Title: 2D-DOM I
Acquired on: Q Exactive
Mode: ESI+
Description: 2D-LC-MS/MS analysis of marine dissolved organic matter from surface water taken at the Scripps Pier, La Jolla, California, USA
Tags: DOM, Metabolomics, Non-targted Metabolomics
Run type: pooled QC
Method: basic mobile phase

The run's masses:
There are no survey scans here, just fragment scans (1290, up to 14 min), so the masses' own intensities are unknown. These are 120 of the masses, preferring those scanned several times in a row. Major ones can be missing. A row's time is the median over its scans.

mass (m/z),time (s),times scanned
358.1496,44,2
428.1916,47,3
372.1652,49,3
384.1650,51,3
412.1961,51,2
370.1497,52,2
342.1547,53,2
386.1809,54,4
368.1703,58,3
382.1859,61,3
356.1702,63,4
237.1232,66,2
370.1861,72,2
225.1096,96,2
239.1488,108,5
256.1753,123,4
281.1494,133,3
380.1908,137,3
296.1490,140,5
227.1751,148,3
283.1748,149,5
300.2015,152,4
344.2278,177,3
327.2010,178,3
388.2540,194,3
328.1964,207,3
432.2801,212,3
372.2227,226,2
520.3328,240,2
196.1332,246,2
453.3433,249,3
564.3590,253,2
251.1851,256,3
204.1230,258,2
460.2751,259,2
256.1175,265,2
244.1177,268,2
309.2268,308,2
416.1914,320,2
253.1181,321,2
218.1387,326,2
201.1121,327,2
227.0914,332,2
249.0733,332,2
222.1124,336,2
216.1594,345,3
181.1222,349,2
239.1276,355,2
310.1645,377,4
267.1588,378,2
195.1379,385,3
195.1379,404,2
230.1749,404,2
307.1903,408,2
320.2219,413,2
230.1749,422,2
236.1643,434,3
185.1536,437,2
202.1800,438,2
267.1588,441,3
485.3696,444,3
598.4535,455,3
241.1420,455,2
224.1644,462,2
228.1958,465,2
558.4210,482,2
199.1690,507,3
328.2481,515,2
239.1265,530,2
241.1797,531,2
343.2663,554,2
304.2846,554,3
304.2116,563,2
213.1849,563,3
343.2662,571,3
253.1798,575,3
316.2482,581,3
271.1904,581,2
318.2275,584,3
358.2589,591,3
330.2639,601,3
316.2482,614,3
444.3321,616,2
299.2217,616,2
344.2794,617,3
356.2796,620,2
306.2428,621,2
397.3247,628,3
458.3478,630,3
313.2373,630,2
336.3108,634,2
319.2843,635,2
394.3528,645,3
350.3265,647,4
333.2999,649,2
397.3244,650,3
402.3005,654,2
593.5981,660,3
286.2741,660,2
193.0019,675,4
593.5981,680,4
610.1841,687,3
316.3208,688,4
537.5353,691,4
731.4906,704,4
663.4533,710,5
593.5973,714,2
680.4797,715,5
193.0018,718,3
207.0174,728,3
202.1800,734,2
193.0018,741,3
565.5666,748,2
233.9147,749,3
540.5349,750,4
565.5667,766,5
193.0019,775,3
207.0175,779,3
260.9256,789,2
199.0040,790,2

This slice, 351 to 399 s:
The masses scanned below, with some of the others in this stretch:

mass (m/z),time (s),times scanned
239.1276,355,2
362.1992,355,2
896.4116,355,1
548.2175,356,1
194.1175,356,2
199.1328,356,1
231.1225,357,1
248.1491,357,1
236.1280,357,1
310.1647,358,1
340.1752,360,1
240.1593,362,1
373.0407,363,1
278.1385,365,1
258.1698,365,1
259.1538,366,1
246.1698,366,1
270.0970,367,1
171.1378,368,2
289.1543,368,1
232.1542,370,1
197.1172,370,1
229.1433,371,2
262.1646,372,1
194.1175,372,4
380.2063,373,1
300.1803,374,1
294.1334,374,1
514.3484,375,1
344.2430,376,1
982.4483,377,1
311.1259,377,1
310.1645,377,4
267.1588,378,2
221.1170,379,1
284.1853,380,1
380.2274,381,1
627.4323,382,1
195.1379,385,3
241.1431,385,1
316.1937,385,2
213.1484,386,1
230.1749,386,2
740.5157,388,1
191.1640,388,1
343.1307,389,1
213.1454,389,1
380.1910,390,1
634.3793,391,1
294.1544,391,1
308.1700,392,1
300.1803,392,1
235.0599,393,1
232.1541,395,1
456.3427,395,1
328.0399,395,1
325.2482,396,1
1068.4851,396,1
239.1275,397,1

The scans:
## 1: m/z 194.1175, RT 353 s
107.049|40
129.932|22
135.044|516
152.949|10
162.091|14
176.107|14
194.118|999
The ion is C11H16NO2+. Estimated probability 1.00.
Fragment ions: 194.118: C11H16NO2+ precursor; 135.044: C8H7O2+ (loss of C3H9N); 107.049: C7H7O+ (loss of C4H9NO)

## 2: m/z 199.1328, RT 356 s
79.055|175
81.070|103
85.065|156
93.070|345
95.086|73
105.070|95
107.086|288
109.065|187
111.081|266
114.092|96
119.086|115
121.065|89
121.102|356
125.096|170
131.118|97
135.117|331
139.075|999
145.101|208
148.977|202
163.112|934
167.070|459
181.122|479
The ion is C11H19O3+. Estimated probability 1.00.
Fragment ions: 181.122: C11H17O2+ (loss of H2O); 163.112: C11H15O+ (loss of 2 H2O); 145.101: C11H13+ (loss of 3 H2O); 139.075: C8H11O2+ (loss of C3H8O); 135.117: C10H15+ (loss of CH2O2 + H2O); 125.096: C8H13O+ (loss of C3H6O2); 121.102: C9H13+ (loss of C2H6O3); 121.065: C8H9O+; 119.086: C9H11+; 111.081: C7H11O+ (loss of C4H8O2); 109.065: C7H9O+ (loss of C4H10O2); 107.086: C8H11+ (loss of C3H8O3); 105.070: C8H9+; 95.086: C7H11+; 93.070: C7H9+; 85.065: C5H9O+; 81.070: C6H9+; 79.055: C6H7+

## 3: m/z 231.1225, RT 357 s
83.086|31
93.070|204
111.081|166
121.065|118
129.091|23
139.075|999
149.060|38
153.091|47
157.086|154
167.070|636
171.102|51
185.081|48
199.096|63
C11H19O5+; most likely C11H18O5 as [M+H]+. No structure assigned. Estimated probability 0.99.
Fragment ions: 199.096: C10H15O4+ (loss of CH4O); 185.081: C9H13O4+ (loss of C2H6O); 171.102: C9H15O3+ (loss of C2H4O2); 167.070: C9H11O3+; 157.086: C8H13O3+ (loss of C3H6O2); 153.091: C9H13O2+ (loss of C2H6O3); 139.075: C8H11O2+ (loss of C3H8O3); 121.065: C8H9O+; 111.081: C7H11O+; 93.070: C7H9+
Structure candidates for C11H18O5 [M+H]+, most likely first: dimethyl 4-oxononanedioate, COC(=O)CCCCC(=O)CCC(=O)OC: 0.12; something else: 0.88

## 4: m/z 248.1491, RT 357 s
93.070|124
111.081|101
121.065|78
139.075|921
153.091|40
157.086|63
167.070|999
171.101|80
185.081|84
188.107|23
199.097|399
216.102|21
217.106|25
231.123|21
Comes out with scan 3, and the two masses fit one molecule, C11H18O5, as [M+H]+ there and [M+NH4]+ here. The ion is then C11H22NO5+.
Fragment ions: 199.097: C10H15O4+; 185.081: C9H13O4+; 171.101: C9H15O3+ (loss of C2H7NO2); 167.070: C9H11O3+; 157.086: C8H13O3+ (loss of C3H9NO2); 153.091: C9H13O2+; 139.075: C8H11O2+; 121.065: C8H9O+; 111.081: C7H11O+; 93.070: C7H9+

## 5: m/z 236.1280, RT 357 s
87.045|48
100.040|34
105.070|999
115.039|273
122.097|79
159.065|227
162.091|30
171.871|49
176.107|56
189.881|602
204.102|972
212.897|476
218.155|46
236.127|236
C13H18NO3+; most likely C13H17NO3 as [M+H]+. No structure assigned. Estimated probability 0.95. Likely class: Fatty Acyls.
Fragment ions: 236.127: C13H18NO3+ precursor; 204.102: C12H14NO2+ (loss of CH4O); 176.107: C11H14NO+ (loss of C2H4O2); 122.097: C8H12N+; 115.039: C5H7O3+; 105.070: C8H9+; 87.045: C4H7O2+
Structure candidates for C13H17NO3 [M+H]+, most likely first: methyl 4-oxo-4-(2-phenylethylamino)butanoate, COC(=O)CCC(=O)NCCc1ccccc1 (in silico): 0.14; 5-oxo-5-(2-phenylethylamino)pentanoic acid, O=C(O)CCCC(=O)NCCc1ccccc1: 0.05; something else: 0.81

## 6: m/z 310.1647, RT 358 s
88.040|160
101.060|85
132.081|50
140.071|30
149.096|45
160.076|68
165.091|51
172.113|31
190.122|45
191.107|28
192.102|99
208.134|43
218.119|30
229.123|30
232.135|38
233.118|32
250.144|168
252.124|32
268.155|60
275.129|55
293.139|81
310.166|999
The ion is C16H24NO5+. Estimated probability 0.99.
Fragment ions: 310.166: C16H24NO5+ precursor; 293.139: C16H21O5+ (loss of NH3); 275.129: C16H19O4+ (loss of H2O + NH3); 268.155: C14H22NO4+ (loss of C2H2O); 252.124: C13H18NO4+ (loss of C3H6O); 250.144: C14H20NO3+ (loss of C2H4O2); 233.118: C14H17O3+ (loss of C2H7NO2); 232.135: C14H18NO2+ (loss of C2H6O3); 229.123: C15H17O2+; 218.119: C13H16NO2+ (loss of C3H8O3); 208.134: C12H18NO2+; 192.102: C11H14NO2+; 191.107: C12H15O2+; 190.122: C12H16NO+; 172.113: C12H14N+; 165.091: C10H13O2+; 160.076: C10H10NO+; 149.096: C10H13O+; 140.071: C7H10NO2+; 132.081: C9H10N+; 101.060: C5H9O2+; 88.040: C3H6NO2+

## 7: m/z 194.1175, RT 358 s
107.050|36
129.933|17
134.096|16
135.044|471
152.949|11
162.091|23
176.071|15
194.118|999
The ion is C11H16NO2+. Estimated probability 1.00.
Fragment ions: 194.118: C11H16NO2+ precursor; 162.091: C10H12NO+ (loss of CH4O); 135.044: C8H7O2+ (loss of C3H9N); 107.050: C7H7O+ (loss of C4H9NO)

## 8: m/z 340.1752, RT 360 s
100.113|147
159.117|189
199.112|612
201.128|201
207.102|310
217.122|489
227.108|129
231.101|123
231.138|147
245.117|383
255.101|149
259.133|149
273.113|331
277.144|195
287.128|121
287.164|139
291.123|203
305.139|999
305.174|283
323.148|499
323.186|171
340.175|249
C17H26NO6+; most likely C17H22O6 as [M+NH4]+. No structure assigned. Estimated probability 0.95.
Fragment ions: 340.175: C17H26NO6+ precursor; 305.139: C17H21O5+ (loss of H2O + NH3); 291.123: C16H19O5+; 287.128: C17H19O4+ (loss of 2 H2O + NH3); 277.144: C16H21O4+ (loss of CH5NO2); 273.113: C16H17O4+; 259.133: C16H19O3+; 245.117: C15H17O3+; 231.138: C15H19O2+; 231.101: C14H15O3+; 227.108: C15H15O2+; 217.122: C14H17O2+; 207.102: C12H15O3+; 201.128: C14H17O+; 199.112: C14H15O+; 159.117: C12H15+

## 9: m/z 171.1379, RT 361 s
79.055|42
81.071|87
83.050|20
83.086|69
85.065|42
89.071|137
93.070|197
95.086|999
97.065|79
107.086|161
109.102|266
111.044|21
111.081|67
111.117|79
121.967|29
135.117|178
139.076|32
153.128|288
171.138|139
C10H19O2+; most likely C10H18O2 as [M+H]+. No structure assigned. Estimated probability 0.99.
Fragment ions: 171.138: C10H19O2+ precursor; 153.128: C10H17O+ (loss of H2O); 135.117: C10H15+ (loss of 2 H2O); 111.117: C8H15+ (loss of C2H4O2); 111.081: C7H11O+ (loss of C3H8O); 109.102: C8H13+ (loss of C2H6O2); 107.086: C8H11+; 97.065: C6H9O+ (loss of C4H10O); 95.086: C7H11+ (loss of C3H8O2); 93.070: C7H9+; 85.065: C5H9O+ (loss of C5H10O); 83.086: C6H11+ (loss of C4H8O2); 81.071: C6H9+ (loss of C4H10O2); 79.055: C6H7+
Structure candidates for C10H18O2 [M+H]+, most likely first: 3-propan-2-ylheptane-2,6-dione, CC(=O)CCC(C(C)=O)C(C)C: 0.21; delta-Decalactone, CCCCCC1CCCC(=O)O1: 0.08; decane-2,9-dione, CC(=O)CCCCCCC(C)=O: 0.04; something else: 0.67

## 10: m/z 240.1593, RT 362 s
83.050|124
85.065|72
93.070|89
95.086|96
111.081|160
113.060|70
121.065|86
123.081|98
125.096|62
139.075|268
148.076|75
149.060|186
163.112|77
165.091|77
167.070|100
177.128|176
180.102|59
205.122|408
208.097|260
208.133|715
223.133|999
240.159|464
The ion is C13H22NO3+. Estimated probability 1.00.
Fragment ions: 240.159: C13H22NO3+ precursor; 223.133: C13H19O3+ (loss of NH3); 208.133: C12H18NO2+ (loss of CH4O); 205.122: C13H17O2+ (loss of H2O + NH3); 180.102: C10H14NO2+ (loss of C3H8O); 177.128: C12H17O+ (loss of CH5NO2); 167.070: C9H11O3+ (loss of C4H11N); 165.091: C10H13O2+ (loss of C3H9NO); 163.112: C11H15O+ (loss of C2H7NO2); 139.075: C8H11O2+; 125.096: C8H13O+; 123.081: C8H11O+; 121.065: C8H9O+; 113.060: C6H9O2+; 111.081: C7H11O+; 95.086: C7H11+; 93.070: C7H9+; 85.065: C5H9O+; 83.050: C5H7O+

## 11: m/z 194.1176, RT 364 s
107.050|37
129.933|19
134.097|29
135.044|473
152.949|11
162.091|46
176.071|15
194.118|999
The ion is C11H16NO2+. Estimated probability 1.00.
Fragment ions: 194.118: C11H16NO2+ precursor; 162.091: C10H12NO+ (loss of CH4O); 135.044: C8H7O2+ (loss of C3H9N); 134.097: C9H12N+ (loss of C2H4O2); 107.050: C7H7O+ (loss of C4H9NO)

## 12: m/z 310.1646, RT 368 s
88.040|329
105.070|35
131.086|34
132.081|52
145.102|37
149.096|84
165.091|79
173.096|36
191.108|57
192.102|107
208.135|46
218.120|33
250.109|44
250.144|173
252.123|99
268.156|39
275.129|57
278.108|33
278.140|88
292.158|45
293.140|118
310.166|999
The ion is C16H24NO5+. Estimated probability 0.99.
Fragment ions: 310.166: C16H24NO5+ precursor; 275.129: C16H19O4+ (loss of H2O + NH3); 252.123: C13H18NO4+ (loss of C3H6O); 250.144: C14H20NO3+ (loss of C2H4O2); 250.109: C13H16NO4+ (loss of C3H8O); 192.102: C11H14NO2+; 191.108: C12H15O2+; 173.096: C12H13O+; 165.091: C10H13O2+; 149.096: C10H13O+; 145.102: C11H13+; 132.081: C9H10N+; 131.086: C10H11+; 105.070: C8H9+; 88.040: C3H6NO2+

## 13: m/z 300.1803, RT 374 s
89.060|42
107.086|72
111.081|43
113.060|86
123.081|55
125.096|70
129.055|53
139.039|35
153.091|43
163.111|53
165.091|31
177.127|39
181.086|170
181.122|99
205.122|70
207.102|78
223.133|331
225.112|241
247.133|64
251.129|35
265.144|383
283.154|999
C15H26NO5+; most likely C15H22O5 as [M+NH4]+. No structure assigned. Estimated probability 0.99.
Fragment ions: 283.154: C15H23O5+ (loss of NH3); 265.144: C15H21O4+ (loss of H2O + NH3); 247.133: C15H19O3+ (loss of 2 H2O + NH3); 225.112: C12H17O4+ (loss of C3H9NO); 223.133: C13H19O3+ (loss of C2H7NO2); 207.102: C12H15O3+; 205.122: C13H17O2+; 181.122: C11H17O2+; 181.086: C10H13O3+; 163.111: C11H15O+; 153.091: C9H13O2+; 129.055: C6H9O3+; 125.096: C8H13O+; 123.081: C8H11O+; 113.060: C6H9O2+; 111.081: C7H11O+; 107.086: C8H11+; 89.060: C4H9O2+

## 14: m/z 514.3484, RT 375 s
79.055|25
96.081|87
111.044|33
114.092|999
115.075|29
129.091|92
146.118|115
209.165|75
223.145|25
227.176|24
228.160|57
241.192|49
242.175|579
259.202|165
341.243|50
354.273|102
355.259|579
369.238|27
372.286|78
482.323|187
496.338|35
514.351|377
[M+H]+ of C26H47N3O7, probably COC(=O)CCCCCNC(=O)CCCCCNC(=O)CCCCCNC(=O)CCCCC(=O)OC. Estimated probability 0.74. Likely class: Fatty Acyls.
Fragment ions: 514.351: C26H48N3O7+ precursor; 482.323: C25H44N3O6+ (loss of CH4O); 372.286: C19H38N3O4+ (piece *NCCCCCC(=O)NCCCCCC(=O)NCCCCCC(=O)OC); 355.259: C19H35N2O4+ (piece *CCCCCC(=O)NCCCCCC(=O)NCCCCCC(=O)OC); 341.243: C18H33N2O4+; 259.202: C13H27N2O3+ (piece *NCCCCCC(=O)NCCCCCC(=O)OC); 242.175: C13H24NO3+ (piece *CCCCCC(=O)NCCCCCC(=O)OC); 241.192: C13H25N2O2+; 228.160: C12H22NO3+; 209.165: C12H21N2O+; 146.118: C7H16NO2+ (piece *NCCCCCC(=O)OC); 129.091: C7H13O2+ (piece *CCCCCC(=O)OC); 114.092: C6H12NO+; 96.081: C6H10N+
Structure candidates for C26H47N3O7 [M+H]+, most likely first: COC(=O)CCCCCNC(=O)CCCCCNC(=O)CCCCCNC(=O)CCCCC(=O)OC: 0.74; something else: 0.26

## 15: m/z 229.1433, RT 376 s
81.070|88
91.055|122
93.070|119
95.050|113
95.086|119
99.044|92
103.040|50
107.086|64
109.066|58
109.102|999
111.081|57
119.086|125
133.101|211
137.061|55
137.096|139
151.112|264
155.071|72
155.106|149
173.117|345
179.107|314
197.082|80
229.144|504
The ion is C12H21O4+. Estimated probability 1.00.
Fragment ions: 229.144: C12H21O4+ precursor; 179.107: C11H15O2+; 173.117: C9H17O3+ (loss of C3H4O); 155.106: C9H15O2+ (loss of C3H6O2); 155.071: C8H11O3+ (loss of C4H10O); 151.112: C10H15O+ (loss of C2H6O3); 137.096: C9H13O+ (loss of C3H8O3); 133.101: C10H13+; 119.086: C9H11+; 111.081: C7H11O+; 109.102: C8H13+; 109.066: C7H9O+; 107.086: C8H11+; 103.040: C4H7O3+; 99.044: C5H7O2+; 95.086: C7H11+; 95.050: C6H7O+; 93.070: C7H9+; 91.055: C7H7+; 81.070: C6H9+

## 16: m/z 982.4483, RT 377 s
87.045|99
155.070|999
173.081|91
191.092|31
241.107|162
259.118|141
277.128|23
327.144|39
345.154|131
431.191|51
C44H72NO23+; most likely C44H68O23 as [M+NH4]+. No structure assigned. Estimated probability 0.87.
Fragment ions: 431.191: C20H31O10+; 345.154: C16H25O8+; 259.118: C12H19O6+; 241.107: C12H17O5+; 173.081: C8H13O4+; 155.070: C8H11O3+; 87.045: C4H7O2+
Structure candidates for C44H68O23 [M+NH4]+, most likely first: CC(O)CC(=O)OC(C)CC(=O)OC(C)CC(=O)OC(C)CC(=O)OC(C)CC(=O)OC(C)CC(=O)OC(C)CC(=O)OC(C)CC(=O)OC(C)CC(=O)OC(C)CC(=O)OC(C)CC(=O)O (in silico): 0.20; something else: 0.80

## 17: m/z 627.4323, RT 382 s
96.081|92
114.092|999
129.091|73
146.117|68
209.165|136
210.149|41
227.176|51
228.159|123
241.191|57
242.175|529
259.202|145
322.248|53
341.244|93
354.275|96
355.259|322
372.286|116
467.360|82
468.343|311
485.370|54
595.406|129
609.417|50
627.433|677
[M+H]+ of C32H58N4O8; best candidate, uncertain: COC(=O)CCCCCNC(=O)CCCCCNC(=O)CCCCCNC(=O)CCCCCNC(=O)CCCCC(=O)OC. Estimated probability 0.56. Likely class: Fatty Acyls.
Fragment ions: 627.433: C32H59N4O8+ precursor; 595.406: C31H55N4O7+ (loss of CH4O); 485.370: C25H49N4O5+; 468.343: C25H46N3O5+; 372.286: C19H38N3O4+; 355.259: C19H35N2O4+; 341.244: C18H33N2O4+; 259.202: C13H27N2O3+; 242.175: C13H24NO3+; 241.191: C13H25N2O2+; 228.159: C12H22NO3+; 227.176: C12H23N2O2+; 210.149: C12H20NO2+; 209.165: C12H21N2O+; 146.117: C7H16NO2+; 129.091: C7H13O2+; 114.092: C6H12NO+; 96.081: C6H10N+
Structure candidates for C32H58N4O8 [M+H]+, most likely first: COC(=O)CCCCCNC(=O)CCCCCNC(=O)CCCCCNC(=O)CCCCCNC(=O)CCCCC(=O)OC: 0.56; something else: 0.44

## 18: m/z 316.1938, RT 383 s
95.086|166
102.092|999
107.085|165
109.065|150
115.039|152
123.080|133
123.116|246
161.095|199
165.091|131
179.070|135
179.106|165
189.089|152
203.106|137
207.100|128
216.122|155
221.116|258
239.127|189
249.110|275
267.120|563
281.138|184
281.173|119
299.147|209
Low-mass fragments fit 109.065 C7H9O+, 102.092 C5H12NO+, 95.086 C7H11+.

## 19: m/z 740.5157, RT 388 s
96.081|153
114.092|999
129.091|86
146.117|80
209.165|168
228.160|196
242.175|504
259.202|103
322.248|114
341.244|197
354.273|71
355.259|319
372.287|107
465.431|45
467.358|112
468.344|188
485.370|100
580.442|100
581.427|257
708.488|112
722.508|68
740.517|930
[M+H]+ of C38H69N5O9; a weak lead is COC(=O)CCCCCNC(=O)CCCCCNC(=O)CCCCCNC(=O)CCCCCNC(=O)CCCCCNC(=O)CCCCC(=O)OC or something close to it. Estimated probability 0.52. Likely class: Fatty Acyls.
Fragment ions: 740.517: C38H70N5O9+ precursor; 722.508: C38H68N5O8+ (loss of H2O); 581.427: C31H57N4O6+; 485.370: C25H49N4O5+; 468.344: C25H46N3O5+; 467.358: C24H51O8+; 465.431: C30H57O3+; 372.287: C19H38N3O4+; 355.259: C19H35N2O4+; 354.273: C14H36N5O5+; 341.244: C18H33N2O4+; 259.202: C13H27N2O3+; 242.175: C13H24NO3+; 228.160: C12H22NO3+; 209.165: C12H21N2O+; 146.117: C7H16NO2+; 129.091: C7H13O2+; 114.092: C6H12NO+; 96.081: C6H10N+
Structure candidates for C38H69N5O9 [M+H]+, most likely first: COC(=O)CCCCCNC(=O)CCCCCNC(=O)CCCCCNC(=O)CCCCCNC(=O)CCCCCNC(=O)CCCCC(=O)OC: 0.41; something else: 0.59

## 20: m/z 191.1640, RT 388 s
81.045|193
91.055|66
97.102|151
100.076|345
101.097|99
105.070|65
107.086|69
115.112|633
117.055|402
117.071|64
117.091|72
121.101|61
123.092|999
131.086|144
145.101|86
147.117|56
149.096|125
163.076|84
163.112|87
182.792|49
Ion formula probably C10H23O3+. The call may need more than this one scan.

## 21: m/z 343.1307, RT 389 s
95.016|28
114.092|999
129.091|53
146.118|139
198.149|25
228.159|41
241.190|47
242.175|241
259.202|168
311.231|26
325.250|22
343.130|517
Low-mass fragments fit 146.118 C7H16NO2+, 129.091 C7H13O2+, 114.092 C6H12NO+.

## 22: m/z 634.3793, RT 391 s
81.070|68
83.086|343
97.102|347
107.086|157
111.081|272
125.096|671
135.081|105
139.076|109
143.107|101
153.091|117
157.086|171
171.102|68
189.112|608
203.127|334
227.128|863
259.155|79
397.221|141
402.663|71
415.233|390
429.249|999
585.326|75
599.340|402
C31H56NO12+; most likely C31H52O12 as [M+NH4]+. No structure assigned. Estimated probability 0.83.
Fragment ions: 429.249: C22H37O8+; 415.233: C21H35O8+; 259.155: C13H23O5+; 227.128: C12H19O4+; 203.127: C10H19O4+; 189.112: C9H17O4+; 171.102: C9H15O3+; 157.086: C8H13O3+; 153.091: C9H13O2+; 143.107: C8H15O2+; 139.076: C8H11O2+; 135.081: C9H11O+; 125.096: C8H13O+; 111.081: C7H11O+; 107.086: C8H11+; 97.102: C7H13+; 83.086: C6H11+; 81.070: C6H9+

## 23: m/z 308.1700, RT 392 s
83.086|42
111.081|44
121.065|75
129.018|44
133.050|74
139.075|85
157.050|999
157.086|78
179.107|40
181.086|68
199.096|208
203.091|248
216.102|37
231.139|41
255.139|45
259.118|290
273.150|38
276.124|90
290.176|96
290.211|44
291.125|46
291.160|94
Ion formula probably C13H26NO7+. The call may need more than this one scan. Estimated probability 0.63.
Fragment ions: 259.118: C12H19O6+; 203.091: C9H15O5+; 199.096: C10H15O4+; 181.086: C10H13O3+; 179.107: C11H15O2+; 157.086: C8H13O3+; 157.050: C7H9O4+; 139.075: C8H11O2+; 133.050: C5H9O4+; 129.018: C5H5O4+; 121.065: C8H9O+; 111.081: C7H11O+; 83.086: C6H11+
Structure candidates for C13H22O7 [M+NH4]+, most likely first: COC(=O)CC(C)OC(=O)CC(C)OC(=O)CC(C)O: 0.27; something else: 0.73

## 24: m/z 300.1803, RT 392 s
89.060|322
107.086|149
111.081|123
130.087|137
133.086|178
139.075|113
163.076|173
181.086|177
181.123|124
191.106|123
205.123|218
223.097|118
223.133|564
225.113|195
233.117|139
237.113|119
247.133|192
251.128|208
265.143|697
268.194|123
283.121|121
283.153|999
C15H26NO5+; most likely C15H22O5 as [M+NH4]+. No structure assigned. Estimated probability 0.92.
Fragment ions: 265.143: C15H21O4+ (loss of H2O + NH3); 251.128: C14H19O4+; 247.133: C15H19O3+ (loss of 2 H2O + NH3); 237.113: C13H17O4+; 225.113: C12H17O4+ (loss of C3H9NO); 223.133: C13H19O3+ (loss of C2H7NO2); 223.097: C12H15O4+; 205.123: C13H17O2+; 181.123: C11H17O2+; 181.086: C10H13O3+; 163.076: C10H11O2+; 139.075: C8H11O2+; 133.086: C6H13O3+; 111.081: C7H11O+; 107.086: C8H11+; 89.060: C4H9O2+

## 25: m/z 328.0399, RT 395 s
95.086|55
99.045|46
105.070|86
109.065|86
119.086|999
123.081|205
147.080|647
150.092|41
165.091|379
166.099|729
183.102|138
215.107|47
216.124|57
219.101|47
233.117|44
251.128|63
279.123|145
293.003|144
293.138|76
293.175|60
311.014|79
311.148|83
Neutral losses: H2O + NH3 to 293.003. Low-mass fragments fit 123.081 C8H11O+, 119.086 C9H11+, 109.065 C7H9O+, 105.070 C8H9+, 95.086 C7H11+.

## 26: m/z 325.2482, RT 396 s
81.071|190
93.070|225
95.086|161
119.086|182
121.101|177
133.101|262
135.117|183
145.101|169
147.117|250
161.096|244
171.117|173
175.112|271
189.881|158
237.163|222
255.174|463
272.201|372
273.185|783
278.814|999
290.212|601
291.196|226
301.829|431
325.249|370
Ion formula probably C18H33N2O3+. The call may need more than this one scan. Estimated probability 0.51.
Fragment ions: 325.249: C18H33N2O3+ precursor; 290.212: C18H28NO2+ (loss of H2O + NH3); 272.201: C18H26NO+ (loss of 2 H2O + NH3); 175.112: C12H15O+; 171.117: C13H15+; 161.096: C11H13O+; 147.117: C11H15+; 145.101: C11H13+; 135.117: C10H15+; 133.101: C10H13+; 121.101: C9H13+; 119.086: C9H11+; 95.086: C7H11+; 93.070: C7H9+; 81.071: C6H9+

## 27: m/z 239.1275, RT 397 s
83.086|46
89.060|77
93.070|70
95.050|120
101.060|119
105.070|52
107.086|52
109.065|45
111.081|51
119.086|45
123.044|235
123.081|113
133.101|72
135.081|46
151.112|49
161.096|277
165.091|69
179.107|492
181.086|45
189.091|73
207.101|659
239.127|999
C13H19O4+; most likely C13H18O4 as [M+H]+. No structure assigned. Estimated probability 0.87.
Fragment ions: 239.127: C13H19O4+ precursor; 207.101: C12H15O3+ (loss of CH4O); 189.091: C12H13O2+; 181.086: C10H13O3+ (loss of C3H6O); 179.107: C11H15O2+ (loss of C2H4O2); 165.091: C10H13O2+ (loss of C3H6O2); 161.096: C11H13O+ (loss of C2H6O3); 151.112: C10H15O+ (loss of C3H4O3); 135.081: C9H11O+; 133.101: C10H13+; 123.081: C8H11O+; 123.044: C7H7O2+; 119.086: C9H11+; 111.081: C7H11O+; 109.065: C7H9O+; 107.086: C8H11+; 105.070: C8H9+; 101.060: C5H9O2+; 95.050: C6H7O+; 93.070: C7H9+; 89.060: C4H9O2+; 83.086: C6H11+

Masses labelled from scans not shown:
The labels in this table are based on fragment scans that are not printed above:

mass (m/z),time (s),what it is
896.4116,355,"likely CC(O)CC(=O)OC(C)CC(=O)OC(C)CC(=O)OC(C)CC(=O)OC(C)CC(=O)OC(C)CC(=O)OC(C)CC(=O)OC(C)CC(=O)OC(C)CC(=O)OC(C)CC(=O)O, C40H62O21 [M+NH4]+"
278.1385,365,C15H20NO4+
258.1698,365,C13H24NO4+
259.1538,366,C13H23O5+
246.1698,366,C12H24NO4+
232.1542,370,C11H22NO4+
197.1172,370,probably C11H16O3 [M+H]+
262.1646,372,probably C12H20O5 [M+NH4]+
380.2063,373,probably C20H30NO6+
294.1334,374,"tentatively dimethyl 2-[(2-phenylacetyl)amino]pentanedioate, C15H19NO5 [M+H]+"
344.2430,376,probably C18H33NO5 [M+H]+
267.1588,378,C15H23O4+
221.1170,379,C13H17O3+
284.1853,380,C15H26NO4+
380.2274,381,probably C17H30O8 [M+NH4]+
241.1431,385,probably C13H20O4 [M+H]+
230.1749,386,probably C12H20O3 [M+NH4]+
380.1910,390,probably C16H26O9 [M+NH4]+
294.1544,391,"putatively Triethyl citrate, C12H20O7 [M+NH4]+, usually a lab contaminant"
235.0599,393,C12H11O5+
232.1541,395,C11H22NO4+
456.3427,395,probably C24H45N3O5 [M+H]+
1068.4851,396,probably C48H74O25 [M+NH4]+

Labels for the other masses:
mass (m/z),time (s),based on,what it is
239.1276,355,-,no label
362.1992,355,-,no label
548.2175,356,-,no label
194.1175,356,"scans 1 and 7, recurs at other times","C11H16NO2+ (perhaps background, or a peak's tail)"
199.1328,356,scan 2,C11H19O3+
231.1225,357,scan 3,probably C11H18O5 [M+H]+
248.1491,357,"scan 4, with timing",probably [M+NH4]+ of the molecule that gives 231.1225 (C11H18O5)
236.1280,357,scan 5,probably C13H17NO3 [M+H]+
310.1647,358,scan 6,C16H24NO5+
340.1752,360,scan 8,probably C17H22O6 [M+NH4]+
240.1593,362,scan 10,C13H22NO3+
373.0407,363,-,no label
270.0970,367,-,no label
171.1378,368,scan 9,probably C10H18O2 [M+H]+
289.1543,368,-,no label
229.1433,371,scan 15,C12H21O4+
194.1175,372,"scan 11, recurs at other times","C11H16NO2+ (perhaps background, or a peak's tail)"
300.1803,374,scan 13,probably C15H22O5 [M+NH4]+
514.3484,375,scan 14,"likely COC(=O)CCCCCNC(=O)CCCCCNC(=O)CCCCCNC(=O)CCCCC(=O)OC, C26H47N3O7 [M+H]+, usually a lab contaminant"
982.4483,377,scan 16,probably C44H68O23 [M+NH4]+
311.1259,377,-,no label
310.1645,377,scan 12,C16H24NO5+
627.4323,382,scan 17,"tentatively COC(=O)CCCCCNC(=O)CCCCCNC(=O)CCCCCNC(=O)CCCCCNC(=O)CCCCC(=O)OC, C32H58N4O8 [M+H]+, usually a lab contaminant"
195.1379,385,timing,probably [M+H-H2O]+ of the molecule that gives 230.1749 (C12H20O3)
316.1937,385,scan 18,no label
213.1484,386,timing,probably [M+H]+ of the molecule that gives 230.1749 (C12H20O3)
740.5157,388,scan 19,"tentatively COC(=O)CCCCCNC(=O)CCCCCNC(=O)CCCCCNC(=O)CCCCCNC(=O)CCCCCNC(=O)CCCCC(=O)OC or an isomer, C38H69N5O9 [M+H]+, usually a lab contaminant"
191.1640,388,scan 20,tentatively C10H23O3+
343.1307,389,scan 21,no label
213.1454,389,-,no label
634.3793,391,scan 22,probably C31H52O12 [M+NH4]+
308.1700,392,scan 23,tentatively C13H26NO7+
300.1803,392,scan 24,probably C15H22O5 [M+NH4]+
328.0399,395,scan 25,no label
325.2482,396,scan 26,tentatively C18H33N2O3+
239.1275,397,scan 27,probably C13H18O4 [M+H]+

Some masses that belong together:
- At 357 s, 2 masses probably come from one molecule, C11H18O5: 231.1225 [M+H]+ and 248.1491 [M+NH4]+.
- At 386 s, 3 masses probably come from one molecule, C12H20O3: 230.1749 [M+NH4]+, 213.1484 [M+H]+ and 195.1379 [M+H-H2O]+.